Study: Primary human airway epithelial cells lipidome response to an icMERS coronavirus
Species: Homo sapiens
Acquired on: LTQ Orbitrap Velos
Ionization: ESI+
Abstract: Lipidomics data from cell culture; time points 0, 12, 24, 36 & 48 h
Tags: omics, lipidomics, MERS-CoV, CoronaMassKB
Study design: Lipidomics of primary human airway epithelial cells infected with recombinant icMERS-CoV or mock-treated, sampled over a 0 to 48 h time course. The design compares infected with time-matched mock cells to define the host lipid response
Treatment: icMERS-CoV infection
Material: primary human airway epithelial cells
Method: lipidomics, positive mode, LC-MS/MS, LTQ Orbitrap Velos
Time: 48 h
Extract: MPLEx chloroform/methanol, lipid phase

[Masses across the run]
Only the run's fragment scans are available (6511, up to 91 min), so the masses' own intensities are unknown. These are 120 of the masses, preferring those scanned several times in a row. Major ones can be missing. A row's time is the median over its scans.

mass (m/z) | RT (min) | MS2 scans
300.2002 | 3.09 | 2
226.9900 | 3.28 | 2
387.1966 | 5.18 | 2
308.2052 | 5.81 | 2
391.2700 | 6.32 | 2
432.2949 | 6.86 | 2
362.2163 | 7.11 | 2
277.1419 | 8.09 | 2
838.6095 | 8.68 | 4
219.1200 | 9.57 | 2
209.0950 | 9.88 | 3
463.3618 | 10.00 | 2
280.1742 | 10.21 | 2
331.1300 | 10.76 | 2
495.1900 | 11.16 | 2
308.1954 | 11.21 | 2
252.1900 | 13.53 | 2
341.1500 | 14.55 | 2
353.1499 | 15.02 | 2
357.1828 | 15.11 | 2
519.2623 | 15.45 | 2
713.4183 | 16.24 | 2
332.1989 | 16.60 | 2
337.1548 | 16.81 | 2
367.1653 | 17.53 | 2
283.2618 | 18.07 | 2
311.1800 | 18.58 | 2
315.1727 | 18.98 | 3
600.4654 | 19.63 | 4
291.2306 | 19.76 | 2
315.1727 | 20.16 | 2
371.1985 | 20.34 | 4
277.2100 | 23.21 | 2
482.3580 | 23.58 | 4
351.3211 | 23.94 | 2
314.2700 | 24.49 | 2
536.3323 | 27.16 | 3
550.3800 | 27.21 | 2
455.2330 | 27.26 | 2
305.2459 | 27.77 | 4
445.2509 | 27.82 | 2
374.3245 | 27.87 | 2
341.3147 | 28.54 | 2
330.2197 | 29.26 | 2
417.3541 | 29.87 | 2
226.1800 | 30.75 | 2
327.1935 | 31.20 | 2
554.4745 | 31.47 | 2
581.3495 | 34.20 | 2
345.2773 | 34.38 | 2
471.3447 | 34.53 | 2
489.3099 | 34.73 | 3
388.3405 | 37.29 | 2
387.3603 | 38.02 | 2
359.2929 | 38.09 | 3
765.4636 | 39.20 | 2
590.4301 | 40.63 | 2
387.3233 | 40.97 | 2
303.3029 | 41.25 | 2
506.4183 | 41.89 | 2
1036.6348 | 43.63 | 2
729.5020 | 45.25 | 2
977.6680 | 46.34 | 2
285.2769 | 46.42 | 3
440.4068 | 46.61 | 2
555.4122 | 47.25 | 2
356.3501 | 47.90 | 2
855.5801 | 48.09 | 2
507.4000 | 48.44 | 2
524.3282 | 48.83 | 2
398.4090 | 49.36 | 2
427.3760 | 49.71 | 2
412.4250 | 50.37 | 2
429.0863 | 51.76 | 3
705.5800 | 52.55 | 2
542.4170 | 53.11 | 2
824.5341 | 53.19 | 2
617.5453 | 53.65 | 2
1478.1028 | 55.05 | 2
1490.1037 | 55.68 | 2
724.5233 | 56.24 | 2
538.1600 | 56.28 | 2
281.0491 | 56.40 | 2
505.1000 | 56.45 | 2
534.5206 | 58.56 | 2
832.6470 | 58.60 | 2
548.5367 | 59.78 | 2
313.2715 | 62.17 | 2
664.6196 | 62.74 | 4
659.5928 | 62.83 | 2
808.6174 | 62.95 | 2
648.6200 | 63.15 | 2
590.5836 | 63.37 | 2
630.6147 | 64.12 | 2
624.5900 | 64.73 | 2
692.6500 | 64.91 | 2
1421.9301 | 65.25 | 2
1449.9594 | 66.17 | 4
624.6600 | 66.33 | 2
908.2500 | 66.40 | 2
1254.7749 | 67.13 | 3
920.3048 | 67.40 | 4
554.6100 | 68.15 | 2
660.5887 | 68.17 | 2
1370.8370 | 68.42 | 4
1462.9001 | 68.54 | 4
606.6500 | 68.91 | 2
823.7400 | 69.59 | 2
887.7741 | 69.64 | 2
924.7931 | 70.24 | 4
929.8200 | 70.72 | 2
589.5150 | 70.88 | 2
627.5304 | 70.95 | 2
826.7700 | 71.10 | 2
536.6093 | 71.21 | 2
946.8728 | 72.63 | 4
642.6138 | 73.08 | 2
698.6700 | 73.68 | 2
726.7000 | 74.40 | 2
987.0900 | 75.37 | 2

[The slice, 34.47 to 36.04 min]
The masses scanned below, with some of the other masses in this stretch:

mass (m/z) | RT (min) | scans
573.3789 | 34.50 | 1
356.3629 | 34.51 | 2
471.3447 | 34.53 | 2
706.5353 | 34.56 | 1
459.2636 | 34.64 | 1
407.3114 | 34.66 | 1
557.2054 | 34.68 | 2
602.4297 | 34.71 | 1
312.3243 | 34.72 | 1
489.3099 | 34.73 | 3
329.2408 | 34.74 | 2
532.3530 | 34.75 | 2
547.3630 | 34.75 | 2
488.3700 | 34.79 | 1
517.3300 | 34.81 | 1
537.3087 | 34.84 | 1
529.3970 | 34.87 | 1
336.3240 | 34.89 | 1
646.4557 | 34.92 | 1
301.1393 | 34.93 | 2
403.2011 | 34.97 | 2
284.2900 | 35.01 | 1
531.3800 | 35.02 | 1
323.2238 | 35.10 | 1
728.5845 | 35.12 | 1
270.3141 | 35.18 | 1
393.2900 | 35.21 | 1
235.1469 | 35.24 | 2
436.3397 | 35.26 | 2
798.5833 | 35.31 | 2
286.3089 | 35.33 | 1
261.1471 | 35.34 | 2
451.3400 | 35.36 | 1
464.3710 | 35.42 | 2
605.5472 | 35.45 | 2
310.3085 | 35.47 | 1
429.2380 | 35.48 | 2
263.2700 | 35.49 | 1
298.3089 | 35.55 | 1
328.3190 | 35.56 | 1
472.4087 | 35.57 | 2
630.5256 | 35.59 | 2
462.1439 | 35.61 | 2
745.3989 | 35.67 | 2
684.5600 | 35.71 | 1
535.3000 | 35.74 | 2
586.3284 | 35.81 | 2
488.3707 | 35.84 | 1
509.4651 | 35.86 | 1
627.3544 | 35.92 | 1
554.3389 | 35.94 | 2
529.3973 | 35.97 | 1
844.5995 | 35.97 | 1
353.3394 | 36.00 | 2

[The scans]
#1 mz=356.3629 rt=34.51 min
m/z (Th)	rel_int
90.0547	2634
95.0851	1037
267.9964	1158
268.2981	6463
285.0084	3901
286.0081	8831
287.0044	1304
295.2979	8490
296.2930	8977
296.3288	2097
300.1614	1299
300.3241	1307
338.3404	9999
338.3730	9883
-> Low-mass fragments fit 95.0851 C7H11+, 90.0547 C3H8NO2+.

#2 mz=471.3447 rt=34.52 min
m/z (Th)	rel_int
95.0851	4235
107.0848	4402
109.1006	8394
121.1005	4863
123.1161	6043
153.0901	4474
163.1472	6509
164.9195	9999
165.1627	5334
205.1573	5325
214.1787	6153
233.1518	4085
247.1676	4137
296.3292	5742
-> C30H47O4+; most likely C30H46O4 as [M+H]+. No structure assigned.
Peaks:
- 95.0851 C7H11+
- 107.0848 C8H11+
- 109.1006 C8H13+
- 121.1005 C9H13+
- 123.1161 C9H15+
- 153.0901 C9H13O2+
- 163.1472 C12H19+
- 165.1627 C12H21+
- 205.1573 C14H21O+
- 233.1518 C15H21O2+
- 247.1676 C16H23O2+

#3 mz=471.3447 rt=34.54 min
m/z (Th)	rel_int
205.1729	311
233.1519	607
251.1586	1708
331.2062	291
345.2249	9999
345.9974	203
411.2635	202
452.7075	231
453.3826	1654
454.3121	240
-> The ion is C30H47O4+. This scan alone may not settle the call. Much of the strong signal is not assigned to this ion.

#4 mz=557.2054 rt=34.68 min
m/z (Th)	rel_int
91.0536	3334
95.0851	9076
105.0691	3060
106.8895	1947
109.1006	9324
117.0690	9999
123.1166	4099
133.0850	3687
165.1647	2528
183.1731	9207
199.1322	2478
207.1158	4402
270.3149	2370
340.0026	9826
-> Low-mass fragments fit 123.1166 C9H15+, 117.0690 C9H9+, 109.1006 C8H13+, 105.0691 C8H9+, 95.0851 C7H11+, 91.0536 C7H7+. Often a marker: 91.0536 (benzyl or tropylium); isomers are possible.

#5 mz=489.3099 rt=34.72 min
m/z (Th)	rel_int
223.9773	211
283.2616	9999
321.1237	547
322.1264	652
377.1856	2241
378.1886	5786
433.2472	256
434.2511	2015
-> The ion is C29H46O4P+. This scan alone may not settle the call.

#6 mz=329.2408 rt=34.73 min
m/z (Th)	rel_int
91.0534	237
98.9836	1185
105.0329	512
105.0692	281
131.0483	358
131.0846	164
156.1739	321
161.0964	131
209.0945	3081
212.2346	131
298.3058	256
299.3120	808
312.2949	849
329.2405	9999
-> Low-mass fragments fit 156.1739 C10H22N+, 105.0692 C8H9+, 91.0534 C7H7+.

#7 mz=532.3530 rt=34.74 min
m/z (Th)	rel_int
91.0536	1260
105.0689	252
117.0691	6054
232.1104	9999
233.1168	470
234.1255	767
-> Ranked ion formulas (unconfirmed): C31H51NO4P+ 0.66; C38H46NO+ 0.26. If right, neutral C31H50NO4P, [M+H]+. If C31H51NO4P+: fragments: 234.1255 C17H16N+, 232.1104 C17H14N+, 117.0691 C9H9+, 91.0536 C7H7+.

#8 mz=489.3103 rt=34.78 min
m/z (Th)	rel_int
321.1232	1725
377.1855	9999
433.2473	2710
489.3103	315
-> C29H46O4P+; most likely C29H45O4P as [M+H]+. No structure assigned.
Chance of each structure for C29H45O4P [M+H]+:
- bis(2,4-ditert-butylphenyl) methyl phosphate, COP(=O)(Oc1ccc(C(C)(C)C)cc1C(C)(C)C)Oc1ccc(C(C)(C)C)cc1C(C)(C)C (20%)
- none of these (80%)
Peaks:
- 321.1232 C17H22O4P+
- 377.1855 C21H30O4P+
- 433.2473 C25H38O4P+
- 489.3103 precursor

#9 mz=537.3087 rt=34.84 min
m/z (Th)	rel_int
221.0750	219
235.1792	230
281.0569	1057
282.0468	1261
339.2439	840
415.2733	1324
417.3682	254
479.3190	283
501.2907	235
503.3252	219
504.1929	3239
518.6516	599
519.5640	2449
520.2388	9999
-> Reads as siloxane background ion. This scan alone may not settle the call.

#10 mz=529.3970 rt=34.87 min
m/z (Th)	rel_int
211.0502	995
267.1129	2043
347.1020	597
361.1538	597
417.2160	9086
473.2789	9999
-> The ion is C32H53N2O4+. This ion alone may not settle the call. Much of the strong signal is not assigned to this ion.

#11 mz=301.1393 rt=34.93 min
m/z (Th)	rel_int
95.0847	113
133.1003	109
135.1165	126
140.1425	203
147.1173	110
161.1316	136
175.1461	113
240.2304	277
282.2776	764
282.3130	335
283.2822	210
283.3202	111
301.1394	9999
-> Low-mass fragments fit 161.1316 C12H17+, 140.1425 C9H18N+, 135.1165 C10H15+, 133.1003 C10H13+, 95.0847 C7H11+.

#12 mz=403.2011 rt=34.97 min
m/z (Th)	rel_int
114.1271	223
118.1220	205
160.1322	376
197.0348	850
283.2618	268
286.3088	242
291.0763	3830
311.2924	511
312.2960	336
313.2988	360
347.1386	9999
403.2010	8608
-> Tentative composition C23H32O4P+.
Chance of each structure for C23H31O4P [M+H]+:
- Cc1cc2c(c(C(C)(C)C)c1)OP(=O)(O)Oc1c(cc(C)cc1C(C)(C)C)C2 (29%)
- none of these (71%)
Peaks:
- 197.0348 C9H10O3P+
- 291.0763 C15H16O4P+
- 347.1386 C19H24O4P+
- 403.2010 precursor

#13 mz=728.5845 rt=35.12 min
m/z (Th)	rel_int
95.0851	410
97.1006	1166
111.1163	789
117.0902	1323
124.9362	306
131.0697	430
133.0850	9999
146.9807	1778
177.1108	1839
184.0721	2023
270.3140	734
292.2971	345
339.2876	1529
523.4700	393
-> Tentatively CCCCCCCCCCCCCCCCCCOCCOCCOCCOCCOCCOCCOCCOCCOCCOCCO or a related isomer (C38H78O11, [M+NH4]+).
Peaks:
- 95.0851 C7H11+
- 97.1006 C7H13+
- 111.1163 C8H15+
- 117.0902 C6H13O2+
- 131.0697 C6H11O3+
- 270.3140 C18H40N+
- 339.2876 C21H39O3+

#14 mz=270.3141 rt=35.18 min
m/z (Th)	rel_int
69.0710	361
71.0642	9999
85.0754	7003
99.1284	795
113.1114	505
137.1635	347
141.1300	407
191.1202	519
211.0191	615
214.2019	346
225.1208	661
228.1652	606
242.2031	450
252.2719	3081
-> The ion is C18H40N+.

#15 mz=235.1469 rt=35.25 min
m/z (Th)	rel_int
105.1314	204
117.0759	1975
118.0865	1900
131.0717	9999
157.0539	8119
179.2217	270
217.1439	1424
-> The ion is C18H19+. This scan alone may not settle the call. Much of the strong signal is not assigned to this ion.

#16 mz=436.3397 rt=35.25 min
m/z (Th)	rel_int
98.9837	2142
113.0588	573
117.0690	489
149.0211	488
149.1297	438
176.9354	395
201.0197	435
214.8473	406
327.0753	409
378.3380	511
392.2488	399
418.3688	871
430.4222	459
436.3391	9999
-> The ion is C26H46NO4+. This scan alone may not settle the call.

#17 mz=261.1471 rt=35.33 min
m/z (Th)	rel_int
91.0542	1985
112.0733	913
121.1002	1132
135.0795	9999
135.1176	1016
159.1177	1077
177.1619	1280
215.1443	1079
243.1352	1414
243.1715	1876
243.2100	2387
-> The ion is C16H21O3+.
Peaks:
- 91.0542 C7H7+
- 121.1002 C9H13+
- 135.0795 C9H11O+
- 177.1619 C13H21+
- 243.1352 C16H19O2+

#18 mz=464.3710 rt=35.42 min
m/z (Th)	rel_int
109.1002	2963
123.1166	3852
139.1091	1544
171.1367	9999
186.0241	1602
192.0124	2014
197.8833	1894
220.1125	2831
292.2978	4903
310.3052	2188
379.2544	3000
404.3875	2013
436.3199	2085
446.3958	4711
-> Tentative composition C28H50NO4+.
Peaks:
- 109.1002 C8H13+
- 123.1166 C9H15+
- 171.1367 C10H19O2+
- 292.2978 C20H38N+

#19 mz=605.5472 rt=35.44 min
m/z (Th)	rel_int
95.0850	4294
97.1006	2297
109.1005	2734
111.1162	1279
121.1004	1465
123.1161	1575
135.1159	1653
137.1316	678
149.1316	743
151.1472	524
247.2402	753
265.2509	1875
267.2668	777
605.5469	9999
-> The ion is C39H73O4+.
Peaks:
- 95.0850 C7H11+
- 97.1006 C7H13+
- 109.1005 C8H13+
- 111.1162 C8H15+
- 121.1004 C9H13+
- 123.1161 C9H15+
- 135.1159 C10H15+
- 137.1316 C10H17+
- 149.1316 C11H17+
- 151.1472 C11H19+
- 247.2402 C18H31+
- 265.2509 C18H33O+
- 267.2668 C18H35O+
- 605.5469 precursor

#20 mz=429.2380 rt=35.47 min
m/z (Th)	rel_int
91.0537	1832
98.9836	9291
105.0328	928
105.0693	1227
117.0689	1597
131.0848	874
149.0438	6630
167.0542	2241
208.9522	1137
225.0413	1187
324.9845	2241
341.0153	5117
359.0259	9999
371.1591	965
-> Reads as siloxane background ion.

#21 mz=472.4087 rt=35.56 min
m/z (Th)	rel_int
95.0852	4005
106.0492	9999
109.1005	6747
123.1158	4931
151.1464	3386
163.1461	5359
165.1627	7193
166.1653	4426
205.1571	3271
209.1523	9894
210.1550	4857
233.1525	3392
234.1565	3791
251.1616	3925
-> Low-mass fragments fit 165.1627 C12H21+, 151.1464 C11H19+, 123.1158 C9H15+, 109.1005 C8H13+, 106.0492 C3H8NO3+, 95.0852 C7H11+. Ranked ion formulas (unconfirmed): C26H54N3O4+ 0.25.

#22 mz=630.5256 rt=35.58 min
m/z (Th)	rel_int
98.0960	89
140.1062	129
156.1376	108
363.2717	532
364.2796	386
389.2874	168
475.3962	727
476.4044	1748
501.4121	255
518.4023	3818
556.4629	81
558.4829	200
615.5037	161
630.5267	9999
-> Ranked ion formulas (unconfirmed): C36H72NO7+ 0.75. If C36H72NO7+: peaks explained: 558.4829 C36H64NO3+, 518.4023 C28H56NO7+, 501.4121 C29H57O6+, 475.3962 C27H55O6+, 389.2874 C21H41O6+, 363.2717 C19H39O6+.

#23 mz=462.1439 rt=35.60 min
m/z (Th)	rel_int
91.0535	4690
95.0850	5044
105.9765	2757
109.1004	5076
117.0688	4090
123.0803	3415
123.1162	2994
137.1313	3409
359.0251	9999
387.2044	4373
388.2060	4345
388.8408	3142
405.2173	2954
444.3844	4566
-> Low-mass fragments fit 137.1313 C10H17+, 123.1162 C9H15+, 123.0803 C8H11O+, 117.0688 C9H9+, 109.1004 C8H13+, 95.0850 C7H11+, 91.0535 C7H7+. Often a marker: 91.0535 (benzyl or tropylium); isomers are possible.

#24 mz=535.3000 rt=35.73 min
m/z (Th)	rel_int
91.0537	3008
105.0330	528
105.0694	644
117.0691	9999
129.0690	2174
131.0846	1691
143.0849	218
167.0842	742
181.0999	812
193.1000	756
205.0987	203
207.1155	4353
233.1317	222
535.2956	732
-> Low-mass fragments fit 131.0846 C10H11+, 129.0690 C10H9+, 117.0691 C9H9+, 105.0694 C8H9+, 91.0537 C7H7+. Often a marker: 91.0537 (benzyl or tropylium); isomers are possible. Ranked ion formulas (unconfirmed): C26H48O9P+ 0.28.

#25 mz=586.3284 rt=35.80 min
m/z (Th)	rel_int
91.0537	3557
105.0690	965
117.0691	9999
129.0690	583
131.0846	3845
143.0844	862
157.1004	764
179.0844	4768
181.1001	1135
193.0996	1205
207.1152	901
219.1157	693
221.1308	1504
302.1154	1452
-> Low-mass fragments fit 157.1004 C12H13+, 143.0844 C11H11+, 131.0846 C10H11+, 129.0690 C10H9+, 117.0691 C9H9+, 105.0690 C8H9+, 91.0537 C7H7+. Often a marker: 91.0537 (benzyl or tropylium); isomers are possible.

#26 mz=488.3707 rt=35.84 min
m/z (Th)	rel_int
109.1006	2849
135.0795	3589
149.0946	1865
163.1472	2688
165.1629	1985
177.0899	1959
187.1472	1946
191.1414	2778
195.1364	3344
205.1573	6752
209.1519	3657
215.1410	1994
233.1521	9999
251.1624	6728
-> C30H50NO4+; most likely C30H46O4 as [M+NH4]+. No structure assigned.
Peaks:
- 109.1006 C8H13+
- 135.0795 C9H11O+
- 149.0946 C10H13O+
- 163.1472 C12H19+
- 165.1629 C12H21+
- 177.0899 C11H13O2+
- 187.1472 C14H19+
- 191.1414 C13H19O+
- 195.1364 C12H19O2+
- 205.1573 C14H21O+
- 209.1519 C13H21O2+
- 215.1410 C15H19O+
- 233.1521 C15H21O2+
- 251.1624 C15H23O3+

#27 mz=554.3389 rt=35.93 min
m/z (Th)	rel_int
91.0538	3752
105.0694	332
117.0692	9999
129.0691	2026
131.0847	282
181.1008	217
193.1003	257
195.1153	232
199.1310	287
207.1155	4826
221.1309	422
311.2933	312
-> Low-mass fragments fit 129.0691 C10H9+, 117.0692 C9H9+, 91.0538 C7H7+. Often a marker: 91.0538 (benzyl or tropylium); isomers are possible. Ranked ion formulas (unconfirmed): C26H53NO9P+ 0.22.

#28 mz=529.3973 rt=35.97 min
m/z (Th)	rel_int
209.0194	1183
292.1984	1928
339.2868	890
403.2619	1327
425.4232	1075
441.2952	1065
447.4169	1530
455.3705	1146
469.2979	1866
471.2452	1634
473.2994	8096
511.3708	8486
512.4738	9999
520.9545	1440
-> Tentative composition C32H53N2O4+. Much of the strong signal is not assigned to this ion.

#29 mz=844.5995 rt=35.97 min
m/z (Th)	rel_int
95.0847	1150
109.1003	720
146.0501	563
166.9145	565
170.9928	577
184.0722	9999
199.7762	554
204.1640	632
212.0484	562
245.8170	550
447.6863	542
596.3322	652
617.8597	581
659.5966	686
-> C46H87NO10P+; most likely C46H86NO10P as [M+H]+. No structure assigned. This scan alone may not settle the call.
Peaks:
- 95.0847 C7H11+
- 109.1003 C8H13+
- 184.0722 C5H15NO4P+
- 659.5966 C43H79O4+

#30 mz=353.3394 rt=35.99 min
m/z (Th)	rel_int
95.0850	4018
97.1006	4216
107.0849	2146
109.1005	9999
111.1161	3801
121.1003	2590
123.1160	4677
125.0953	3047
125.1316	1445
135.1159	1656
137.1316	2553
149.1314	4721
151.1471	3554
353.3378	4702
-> C23H45O2+; most likely C23H44O2 as [M+H]+. No structure assigned.
Peaks:
- 95.0850 C7H11+
- 97.1006 C7H13+
- 107.0849 C8H11+
- 109.1005 C8H13+
- 111.1161 C8H15+
- 121.1003 C9H13+
- 123.1160 C9H15+
- 125.0953 C8H13O+
- 125.1316 C9H17+
- 135.1159 C10H15+
- 137.1316 C10H17+
- 149.1314 C11H17+
- 151.1471 C11H19+
- 353.3378 precursor

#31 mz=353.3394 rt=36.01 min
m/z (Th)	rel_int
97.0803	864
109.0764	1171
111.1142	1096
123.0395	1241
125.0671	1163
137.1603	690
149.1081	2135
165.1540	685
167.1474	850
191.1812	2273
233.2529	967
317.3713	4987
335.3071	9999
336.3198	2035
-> The ion is C23H45O2+. This scan alone may not settle the call. Much of the strong signal is not assigned to this ion.

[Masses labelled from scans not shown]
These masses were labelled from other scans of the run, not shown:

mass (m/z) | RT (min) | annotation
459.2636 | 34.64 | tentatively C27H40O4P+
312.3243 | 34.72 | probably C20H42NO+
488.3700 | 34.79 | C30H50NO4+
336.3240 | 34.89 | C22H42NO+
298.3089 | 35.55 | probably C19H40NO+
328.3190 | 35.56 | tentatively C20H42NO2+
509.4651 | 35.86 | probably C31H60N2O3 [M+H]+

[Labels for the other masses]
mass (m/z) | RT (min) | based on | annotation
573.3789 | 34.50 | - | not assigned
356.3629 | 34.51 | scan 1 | not assigned
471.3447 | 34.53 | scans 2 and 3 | probably C30H46O4 [M+H]+
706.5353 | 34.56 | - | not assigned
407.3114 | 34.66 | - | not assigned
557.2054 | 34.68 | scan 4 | not assigned
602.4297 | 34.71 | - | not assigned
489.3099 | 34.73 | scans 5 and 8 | probably C29H45O4P [M+H]+
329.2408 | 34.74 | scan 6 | not assigned
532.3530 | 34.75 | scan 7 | not assigned
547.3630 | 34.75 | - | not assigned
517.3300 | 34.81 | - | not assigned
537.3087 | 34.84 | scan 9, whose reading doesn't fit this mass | not assigned
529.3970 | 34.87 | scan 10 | probably C32H53N2O4+ (the spectrum may be mixed)
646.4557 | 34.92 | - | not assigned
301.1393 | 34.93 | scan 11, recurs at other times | not assigned (perhaps background, or a peak's tail)
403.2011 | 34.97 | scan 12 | tentatively C23H32O4P+
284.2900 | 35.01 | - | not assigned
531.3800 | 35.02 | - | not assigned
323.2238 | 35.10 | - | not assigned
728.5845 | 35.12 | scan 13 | tentatively CCCCCCCCCCCCCCCCCCOCCOCCOCCOCCOCCOCCOCCOCCOCCOCCO or an isomer, C38H78O11 [M+NH4]+, usually a lab contaminant
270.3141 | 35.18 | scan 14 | probably C18H40N+
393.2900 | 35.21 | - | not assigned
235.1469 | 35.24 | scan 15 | probably C18H19+ (the spectrum may be mixed)
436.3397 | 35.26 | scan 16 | probably C26H46NO4+
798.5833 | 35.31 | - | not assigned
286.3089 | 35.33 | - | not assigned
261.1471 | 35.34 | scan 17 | C16H21O3+
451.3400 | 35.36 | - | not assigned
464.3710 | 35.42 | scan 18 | tentatively C28H50NO4+
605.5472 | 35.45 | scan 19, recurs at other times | C39H73O4+ (perhaps background, or a peak's tail)
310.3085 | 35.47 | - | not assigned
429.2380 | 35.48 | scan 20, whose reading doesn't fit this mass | not assigned
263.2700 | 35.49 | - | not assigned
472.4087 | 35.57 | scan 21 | not assigned
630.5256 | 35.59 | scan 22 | not assigned
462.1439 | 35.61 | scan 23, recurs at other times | not assigned (perhaps background, or a peak's tail)
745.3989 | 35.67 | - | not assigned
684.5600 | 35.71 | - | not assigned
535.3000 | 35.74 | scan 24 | not assigned
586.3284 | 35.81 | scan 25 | not assigned
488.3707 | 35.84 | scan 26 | probably C30H46O4 [M+NH4]+
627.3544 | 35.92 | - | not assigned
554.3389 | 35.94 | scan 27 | not assigned
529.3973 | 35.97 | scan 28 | tentatively C32H53N2O4+ (the spectrum may be mixed)
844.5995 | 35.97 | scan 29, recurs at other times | probably C46H86NO10P [M+H]+ (perhaps background, or a peak's tail)
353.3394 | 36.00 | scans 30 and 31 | probably C23H44O2 [M+H]+